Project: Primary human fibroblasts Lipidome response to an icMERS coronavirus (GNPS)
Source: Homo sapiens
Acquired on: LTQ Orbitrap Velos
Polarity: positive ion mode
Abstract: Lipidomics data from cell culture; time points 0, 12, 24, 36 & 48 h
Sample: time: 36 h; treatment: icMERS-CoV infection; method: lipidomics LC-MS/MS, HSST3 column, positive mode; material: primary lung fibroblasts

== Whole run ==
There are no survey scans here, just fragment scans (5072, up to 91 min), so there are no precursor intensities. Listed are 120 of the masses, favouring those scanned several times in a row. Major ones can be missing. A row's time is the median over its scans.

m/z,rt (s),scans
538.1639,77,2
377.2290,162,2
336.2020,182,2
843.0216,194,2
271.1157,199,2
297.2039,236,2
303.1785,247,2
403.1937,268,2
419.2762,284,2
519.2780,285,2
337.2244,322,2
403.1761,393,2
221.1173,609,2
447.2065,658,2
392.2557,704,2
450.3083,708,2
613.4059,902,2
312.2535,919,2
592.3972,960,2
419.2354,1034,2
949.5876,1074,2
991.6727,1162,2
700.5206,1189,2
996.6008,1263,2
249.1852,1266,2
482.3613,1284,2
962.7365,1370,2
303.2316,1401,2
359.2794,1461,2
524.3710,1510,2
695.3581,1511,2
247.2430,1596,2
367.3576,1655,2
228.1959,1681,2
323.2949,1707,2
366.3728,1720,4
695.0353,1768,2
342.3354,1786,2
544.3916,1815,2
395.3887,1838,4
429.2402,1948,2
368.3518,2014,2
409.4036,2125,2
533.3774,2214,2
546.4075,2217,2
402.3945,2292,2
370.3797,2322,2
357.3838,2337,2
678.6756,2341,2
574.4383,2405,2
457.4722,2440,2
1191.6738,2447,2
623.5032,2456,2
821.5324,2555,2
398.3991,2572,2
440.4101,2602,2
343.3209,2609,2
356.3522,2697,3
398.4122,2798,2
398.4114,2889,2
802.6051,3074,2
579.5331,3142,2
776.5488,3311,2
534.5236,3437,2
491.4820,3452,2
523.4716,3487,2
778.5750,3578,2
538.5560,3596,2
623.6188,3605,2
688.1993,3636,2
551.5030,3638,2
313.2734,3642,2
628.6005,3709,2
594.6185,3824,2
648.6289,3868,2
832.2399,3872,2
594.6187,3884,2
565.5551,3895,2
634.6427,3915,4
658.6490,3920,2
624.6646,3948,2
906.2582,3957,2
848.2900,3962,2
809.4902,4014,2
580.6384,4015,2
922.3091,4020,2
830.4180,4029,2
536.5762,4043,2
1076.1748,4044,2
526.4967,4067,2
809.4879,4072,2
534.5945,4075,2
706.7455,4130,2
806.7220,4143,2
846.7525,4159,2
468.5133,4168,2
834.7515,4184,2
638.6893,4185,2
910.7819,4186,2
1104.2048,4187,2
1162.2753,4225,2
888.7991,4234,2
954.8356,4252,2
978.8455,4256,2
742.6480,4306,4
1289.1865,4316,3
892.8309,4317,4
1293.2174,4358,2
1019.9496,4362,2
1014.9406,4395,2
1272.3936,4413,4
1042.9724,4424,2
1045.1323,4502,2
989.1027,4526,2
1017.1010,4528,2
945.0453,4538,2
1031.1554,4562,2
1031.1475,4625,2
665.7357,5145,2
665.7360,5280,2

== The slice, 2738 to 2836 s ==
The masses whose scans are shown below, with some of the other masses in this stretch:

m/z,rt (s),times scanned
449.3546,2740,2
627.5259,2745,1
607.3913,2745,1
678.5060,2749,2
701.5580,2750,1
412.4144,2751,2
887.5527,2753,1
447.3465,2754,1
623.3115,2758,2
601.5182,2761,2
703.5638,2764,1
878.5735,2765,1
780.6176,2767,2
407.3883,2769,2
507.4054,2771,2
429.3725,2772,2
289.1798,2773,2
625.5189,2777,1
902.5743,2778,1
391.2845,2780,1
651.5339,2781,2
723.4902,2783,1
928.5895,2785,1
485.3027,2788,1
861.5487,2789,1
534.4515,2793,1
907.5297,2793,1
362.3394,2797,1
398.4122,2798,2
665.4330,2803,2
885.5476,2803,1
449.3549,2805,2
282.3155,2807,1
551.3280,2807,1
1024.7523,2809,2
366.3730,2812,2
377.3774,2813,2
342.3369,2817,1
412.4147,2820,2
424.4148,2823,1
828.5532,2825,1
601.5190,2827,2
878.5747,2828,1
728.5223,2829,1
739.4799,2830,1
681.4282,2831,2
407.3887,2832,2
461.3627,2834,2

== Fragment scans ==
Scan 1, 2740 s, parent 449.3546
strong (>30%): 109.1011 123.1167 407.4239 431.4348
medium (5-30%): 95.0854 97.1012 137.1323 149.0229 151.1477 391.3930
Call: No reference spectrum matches. Formula: undetermined. Low-mass fragments fit 151.1477 C11H19+, 137.1323 C10H17+, 123.1167 C9H15+, 109.1011 C8H13+, 95.0854 C7H11+.

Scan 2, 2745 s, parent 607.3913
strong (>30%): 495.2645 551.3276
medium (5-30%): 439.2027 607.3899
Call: Fragments: 551.3276 C34H48O4P+, 495.2645 C30H40O4P+, 439.2027 C26H32O4P+. Tentative composition C38H56O4P+. Estimated probability 0.70.
Candidates for C38H55O4P [M+H]+, with the chance of each: 0.14 CC(C)(C)c1ccc(OP(=O)(Oc2ccc(C(C)(C)C)cc2C(C)(C)C)Oc2ccc(C(C)(C)C)cc2C(C)(C)C)cc1 (in silico) | 0.86 something else

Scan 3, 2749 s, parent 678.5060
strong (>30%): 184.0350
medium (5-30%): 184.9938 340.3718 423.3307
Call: Tentative composition C36H73NO8P+. This scan alone may not settle the call.

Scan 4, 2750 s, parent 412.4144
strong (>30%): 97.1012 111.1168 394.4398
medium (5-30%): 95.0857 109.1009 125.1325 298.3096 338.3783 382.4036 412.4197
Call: Tentative composition C26H54NO2+. This ion alone may not settle the call. Estimated probability 0.58.

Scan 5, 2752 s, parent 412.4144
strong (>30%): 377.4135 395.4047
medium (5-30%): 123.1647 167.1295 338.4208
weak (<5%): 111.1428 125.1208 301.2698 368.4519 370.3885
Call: Tentative composition C26H54NO2+. Some main peaks are unassigned, so the spectrum may be mixed.

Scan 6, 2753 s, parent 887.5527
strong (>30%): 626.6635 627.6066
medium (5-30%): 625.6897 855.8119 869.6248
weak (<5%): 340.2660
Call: Tentatively the lipid PI 38:5 (C47H81O13P, [M+H]+). What was isolated is the M+2 isotope of that ion. Estimated probability 0.57.

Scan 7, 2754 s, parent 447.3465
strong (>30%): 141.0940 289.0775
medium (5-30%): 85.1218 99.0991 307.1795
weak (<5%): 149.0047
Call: Tentative composition C28H47O4+. Some main peaks are unassigned, so the spectrum may be mixed.

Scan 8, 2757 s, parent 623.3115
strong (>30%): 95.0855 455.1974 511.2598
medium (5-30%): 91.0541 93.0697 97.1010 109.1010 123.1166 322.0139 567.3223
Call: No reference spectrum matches. Formula: undetermined. Low-mass fragments fit 123.1166 C9H15+, 109.1010 C8H13+, 97.1010 C7H13+, 95.0855 C7H11+, 91.0541 C7H7+.

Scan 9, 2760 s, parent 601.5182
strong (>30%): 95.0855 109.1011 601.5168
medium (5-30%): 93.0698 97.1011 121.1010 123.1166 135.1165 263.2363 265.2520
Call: Assigned ions: 121.1010 C9H13+, 109.1011 C8H13+, 95.0855 C7H11+. C39H69O4+; most likely C39H70O5 as [M+H-H2O]+. No structure assigned. Estimated probability 0.84.

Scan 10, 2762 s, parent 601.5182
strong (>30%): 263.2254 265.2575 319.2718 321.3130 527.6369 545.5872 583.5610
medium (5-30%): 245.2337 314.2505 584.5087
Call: Tentative composition C39H69O4+. This scan alone may not settle the call.

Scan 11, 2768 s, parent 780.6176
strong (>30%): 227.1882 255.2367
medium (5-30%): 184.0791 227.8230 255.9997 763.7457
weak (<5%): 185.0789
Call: The ion is C42H86NO11+. This scan alone may not settle the call. Some main peaks are unassigned, so the spectrum may be mixed.

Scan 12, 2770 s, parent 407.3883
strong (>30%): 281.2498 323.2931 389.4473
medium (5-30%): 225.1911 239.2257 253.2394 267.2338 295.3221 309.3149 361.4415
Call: The ion is C27H51O2+. This scan alone may not settle the call. Some main peaks are unassigned, so the spectrum may be mixed.

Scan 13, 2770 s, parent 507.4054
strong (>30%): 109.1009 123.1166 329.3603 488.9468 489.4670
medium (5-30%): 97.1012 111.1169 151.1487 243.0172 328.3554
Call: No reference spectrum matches. Formula: undetermined. Low-mass fragments fit 151.1487 C11H19+, 123.1166 C9H15+, 111.1169 C8H15+, 109.1009 C8H13+, 97.1012 C7H13+.

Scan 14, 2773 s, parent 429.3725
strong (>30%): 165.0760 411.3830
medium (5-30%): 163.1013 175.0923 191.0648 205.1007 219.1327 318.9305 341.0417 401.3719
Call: Tentative composition C29H49O2+. This scan alone may not settle the call. Some main peaks are unassigned, so the spectrum may be mixed.

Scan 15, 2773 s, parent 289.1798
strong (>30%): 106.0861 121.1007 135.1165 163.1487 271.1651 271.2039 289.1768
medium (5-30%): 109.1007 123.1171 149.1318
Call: Fragment formulas: 163.1487 C12H19+, 149.1318 C11H17+, 135.1165 C10H15+, 121.1007 C9H13+. Tentative composition C18H25O3+.

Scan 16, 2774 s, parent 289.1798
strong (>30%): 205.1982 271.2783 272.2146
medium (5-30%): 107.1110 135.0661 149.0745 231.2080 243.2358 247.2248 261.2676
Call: Tentative composition C18H25O3+. This scan alone may not settle the call. Some main peaks are unassigned, so the spectrum may be mixed.

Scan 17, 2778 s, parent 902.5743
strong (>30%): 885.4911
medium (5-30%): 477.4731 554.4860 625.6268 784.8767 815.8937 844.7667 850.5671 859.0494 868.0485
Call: Tentative composition C47H85NO13P+. Some main peaks are unassigned, so the spectrum may be mixed.

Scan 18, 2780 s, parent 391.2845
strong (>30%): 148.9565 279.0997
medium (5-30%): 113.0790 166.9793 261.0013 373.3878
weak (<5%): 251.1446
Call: Tentative composition C24H39O4+. This scan alone may not settle the call. Some main peaks are unassigned, so the spectrum may be mixed.

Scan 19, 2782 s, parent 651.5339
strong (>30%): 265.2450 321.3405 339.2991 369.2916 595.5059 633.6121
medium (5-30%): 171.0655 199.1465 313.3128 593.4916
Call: Tentative composition C43H71O4+. This scan alone may not settle the call.

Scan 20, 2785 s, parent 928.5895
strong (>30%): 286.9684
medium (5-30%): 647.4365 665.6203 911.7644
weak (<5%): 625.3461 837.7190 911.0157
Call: Tentative composition C49H87NO13P+.

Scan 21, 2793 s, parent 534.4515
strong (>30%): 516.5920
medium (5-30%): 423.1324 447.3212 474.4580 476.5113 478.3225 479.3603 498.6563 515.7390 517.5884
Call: Tentative composition C33H60NO4+. This scan alone may not settle the call.

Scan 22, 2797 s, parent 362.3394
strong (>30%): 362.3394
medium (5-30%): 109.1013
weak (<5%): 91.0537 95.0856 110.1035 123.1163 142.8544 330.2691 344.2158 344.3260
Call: Tentative composition C24H44NO+. This scan alone may not settle the call.

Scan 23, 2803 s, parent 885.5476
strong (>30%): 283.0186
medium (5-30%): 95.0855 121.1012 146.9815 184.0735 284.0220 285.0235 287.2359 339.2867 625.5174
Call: Fragment formulas: 287.2359 C20H31O+, 121.1012 C9H13+, 95.0855 C7H11+. Tentative composition C47H82O13P+.

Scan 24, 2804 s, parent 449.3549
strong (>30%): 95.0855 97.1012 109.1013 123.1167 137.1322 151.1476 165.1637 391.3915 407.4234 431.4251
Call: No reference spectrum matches. Formula: undetermined. Low-mass fragments fit 137.1322 C10H17+, 123.1167 C9H15+, 109.1013 C8H13+, 97.1012 C7H13+, 95.0855 C7H11+.

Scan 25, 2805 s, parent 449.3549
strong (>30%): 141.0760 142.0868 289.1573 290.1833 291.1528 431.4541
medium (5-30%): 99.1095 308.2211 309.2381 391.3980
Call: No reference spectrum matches. Formula: undetermined. Low-mass fragments fit 142.0868 C7H12NO2+, 141.0760 C5H9N4O+.

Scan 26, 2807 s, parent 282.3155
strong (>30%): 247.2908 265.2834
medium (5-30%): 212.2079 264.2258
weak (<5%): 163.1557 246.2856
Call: Tentative composition C19H40N+. This scan alone may not settle the call.

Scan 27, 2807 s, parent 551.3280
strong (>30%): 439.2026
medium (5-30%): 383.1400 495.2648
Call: Fragments: 495.2648 C30H40O4P+, 439.2026 C26H32O4P+, 383.1400 C22H24O4P+. Tentatively bis(2,4-ditert-butylphenyl) phenyl phosphate, CC(C)(C)c1ccc(OP(=O)(Oc2ccccc2)Oc2ccc(C(C)(C)C)cc2C(C)(C)C)c(C(C)(C)C)c1 or a related isomer (C34H47O4P, [M+H]+). Estimated probability 0.52.
Candidates for C34H47O4P [M+H]+, with the chance of each: 0.34 bis(2,4-ditert-butylphenyl) phenyl phosphate, CC(C)(C)c1ccc(OP(=O)(Oc2ccccc2)Oc2ccc(C(C)(C)C)cc2C(C)(C)C)c(C(C)(C)C)c1 | 0.66 something else

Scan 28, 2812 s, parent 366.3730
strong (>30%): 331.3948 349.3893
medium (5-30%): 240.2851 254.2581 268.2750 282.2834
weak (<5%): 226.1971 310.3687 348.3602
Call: The ion is C24H48NO+. This scan alone may not settle the call. Some main peaks are unassigned, so the spectrum may be mixed.

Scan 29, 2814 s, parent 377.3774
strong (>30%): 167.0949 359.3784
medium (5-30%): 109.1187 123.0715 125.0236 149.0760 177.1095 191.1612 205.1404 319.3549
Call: Tentative composition C26H49O+. This scan alone may not settle the call. Some main peaks are unassigned, so the spectrum may be mixed.

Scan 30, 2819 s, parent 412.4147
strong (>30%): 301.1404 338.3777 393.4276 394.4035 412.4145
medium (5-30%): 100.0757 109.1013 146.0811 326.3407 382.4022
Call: C26H54NO2+; most likely C26H53NO2 as [M+H]+. No structure assigned. This scan alone may not settle the call. Estimated probability 0.74.

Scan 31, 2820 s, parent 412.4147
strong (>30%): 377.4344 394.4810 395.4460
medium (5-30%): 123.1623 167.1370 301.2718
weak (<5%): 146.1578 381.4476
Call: Tentative composition C26H54NO2+. Some main peaks are unassigned, so the spectrum may be mixed.

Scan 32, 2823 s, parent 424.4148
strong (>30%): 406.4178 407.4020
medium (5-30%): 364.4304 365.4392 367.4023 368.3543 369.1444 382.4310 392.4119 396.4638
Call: Tentative composition C27H54NO2+. Some main peaks are unassigned, so the spectrum may be mixed.

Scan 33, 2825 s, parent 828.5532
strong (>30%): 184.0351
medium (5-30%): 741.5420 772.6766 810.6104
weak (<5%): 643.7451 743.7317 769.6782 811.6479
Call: Tentative composition C48H79NO8P+.

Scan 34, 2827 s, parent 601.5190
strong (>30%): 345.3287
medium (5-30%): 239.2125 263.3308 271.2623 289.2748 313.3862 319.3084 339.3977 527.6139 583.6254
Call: The ion is C39H69O4+. This scan alone may not settle the call.

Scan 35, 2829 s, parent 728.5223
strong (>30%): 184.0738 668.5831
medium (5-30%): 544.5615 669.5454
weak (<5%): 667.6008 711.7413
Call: phosphatidylcholine; PC 32:3; C40H74NO8P; [M+H]+. Only the total of carbons and double bonds is known.

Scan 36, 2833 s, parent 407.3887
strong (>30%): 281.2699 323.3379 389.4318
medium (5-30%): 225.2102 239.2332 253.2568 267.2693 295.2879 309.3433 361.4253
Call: The ion is C27H51O2+. This scan alone may not settle the call. Some main peaks are unassigned, so the spectrum may be mixed.

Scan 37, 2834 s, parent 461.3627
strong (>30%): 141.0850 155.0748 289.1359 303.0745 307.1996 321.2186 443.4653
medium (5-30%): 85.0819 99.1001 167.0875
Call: The ion is C29H49O4+. This scan alone may not settle the call. Some main peaks are unassigned, so the spectrum may be mixed.

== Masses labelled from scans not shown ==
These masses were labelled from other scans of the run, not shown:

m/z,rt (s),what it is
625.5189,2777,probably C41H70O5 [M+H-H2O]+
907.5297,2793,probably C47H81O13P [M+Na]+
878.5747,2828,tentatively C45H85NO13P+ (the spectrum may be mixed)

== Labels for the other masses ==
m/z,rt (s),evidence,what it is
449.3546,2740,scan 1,unknown
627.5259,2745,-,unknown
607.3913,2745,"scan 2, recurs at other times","tentatively C38H56O4P+ (perhaps background, or a peak's tail)"
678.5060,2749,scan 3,tentatively C36H73NO8P+
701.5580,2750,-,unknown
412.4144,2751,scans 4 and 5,tentatively C26H54NO2+
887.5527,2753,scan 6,perhaps an isotope peak of C47H82O13P+
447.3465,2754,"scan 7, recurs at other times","tentatively C28H47O4+ (the spectrum may be mixed) (perhaps background, or a peak's tail)"
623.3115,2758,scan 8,unknown
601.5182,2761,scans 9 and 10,probably C39H70O5 [M+H-H2O]+
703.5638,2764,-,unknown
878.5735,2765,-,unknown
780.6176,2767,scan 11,probably C42H86NO11+ (the spectrum may be mixed)
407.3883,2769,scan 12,probably C27H51O2+ (the spectrum may be mixed)
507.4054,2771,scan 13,unknown
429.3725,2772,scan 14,tentatively C29H49O2+ (the spectrum may be mixed)
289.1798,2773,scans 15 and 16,tentatively C18H25O3+
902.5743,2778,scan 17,tentatively C47H85NO13P+ (the spectrum may be mixed)
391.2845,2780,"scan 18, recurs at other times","tentatively C24H39O4+ (the spectrum may be mixed) (perhaps background, or a peak's tail)"
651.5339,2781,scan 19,tentatively C43H71O4+
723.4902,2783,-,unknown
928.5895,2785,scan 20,tentatively C49H87NO13P+
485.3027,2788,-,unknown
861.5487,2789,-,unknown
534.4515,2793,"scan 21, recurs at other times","tentatively C33H60NO4+ (perhaps background, or a peak's tail)"
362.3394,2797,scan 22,tentatively C24H44NO+
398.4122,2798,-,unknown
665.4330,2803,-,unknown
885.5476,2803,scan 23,tentatively C47H82O13P+
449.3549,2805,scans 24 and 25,unknown
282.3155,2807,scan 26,tentatively C19H40N+
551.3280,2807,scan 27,"tentatively bis(2,4-ditert-butylphenyl) phenyl phosphate or an isomer, C34H47O4P [M+H]+, usually a lab contaminant"
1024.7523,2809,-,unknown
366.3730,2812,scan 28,probably C24H48NO+ (the spectrum may be mixed)
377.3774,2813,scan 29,tentatively C26H49O+ (the spectrum may be mixed)
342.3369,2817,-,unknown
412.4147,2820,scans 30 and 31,probably C26H53NO2 [M+H]+
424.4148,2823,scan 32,tentatively C27H54NO2+ (the spectrum may be mixed)
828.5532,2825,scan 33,tentatively C48H79NO8P+
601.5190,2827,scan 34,probably C39H69O4+
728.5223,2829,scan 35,"PC 32:3, C40H74NO8P [M+H]+"
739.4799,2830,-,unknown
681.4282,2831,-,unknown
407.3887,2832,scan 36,probably C27H51O2+ (the spectrum may be mixed)
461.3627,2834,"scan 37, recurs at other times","probably C29H49O4+ (the spectrum may be mixed) (perhaps background, or a peak's tail)"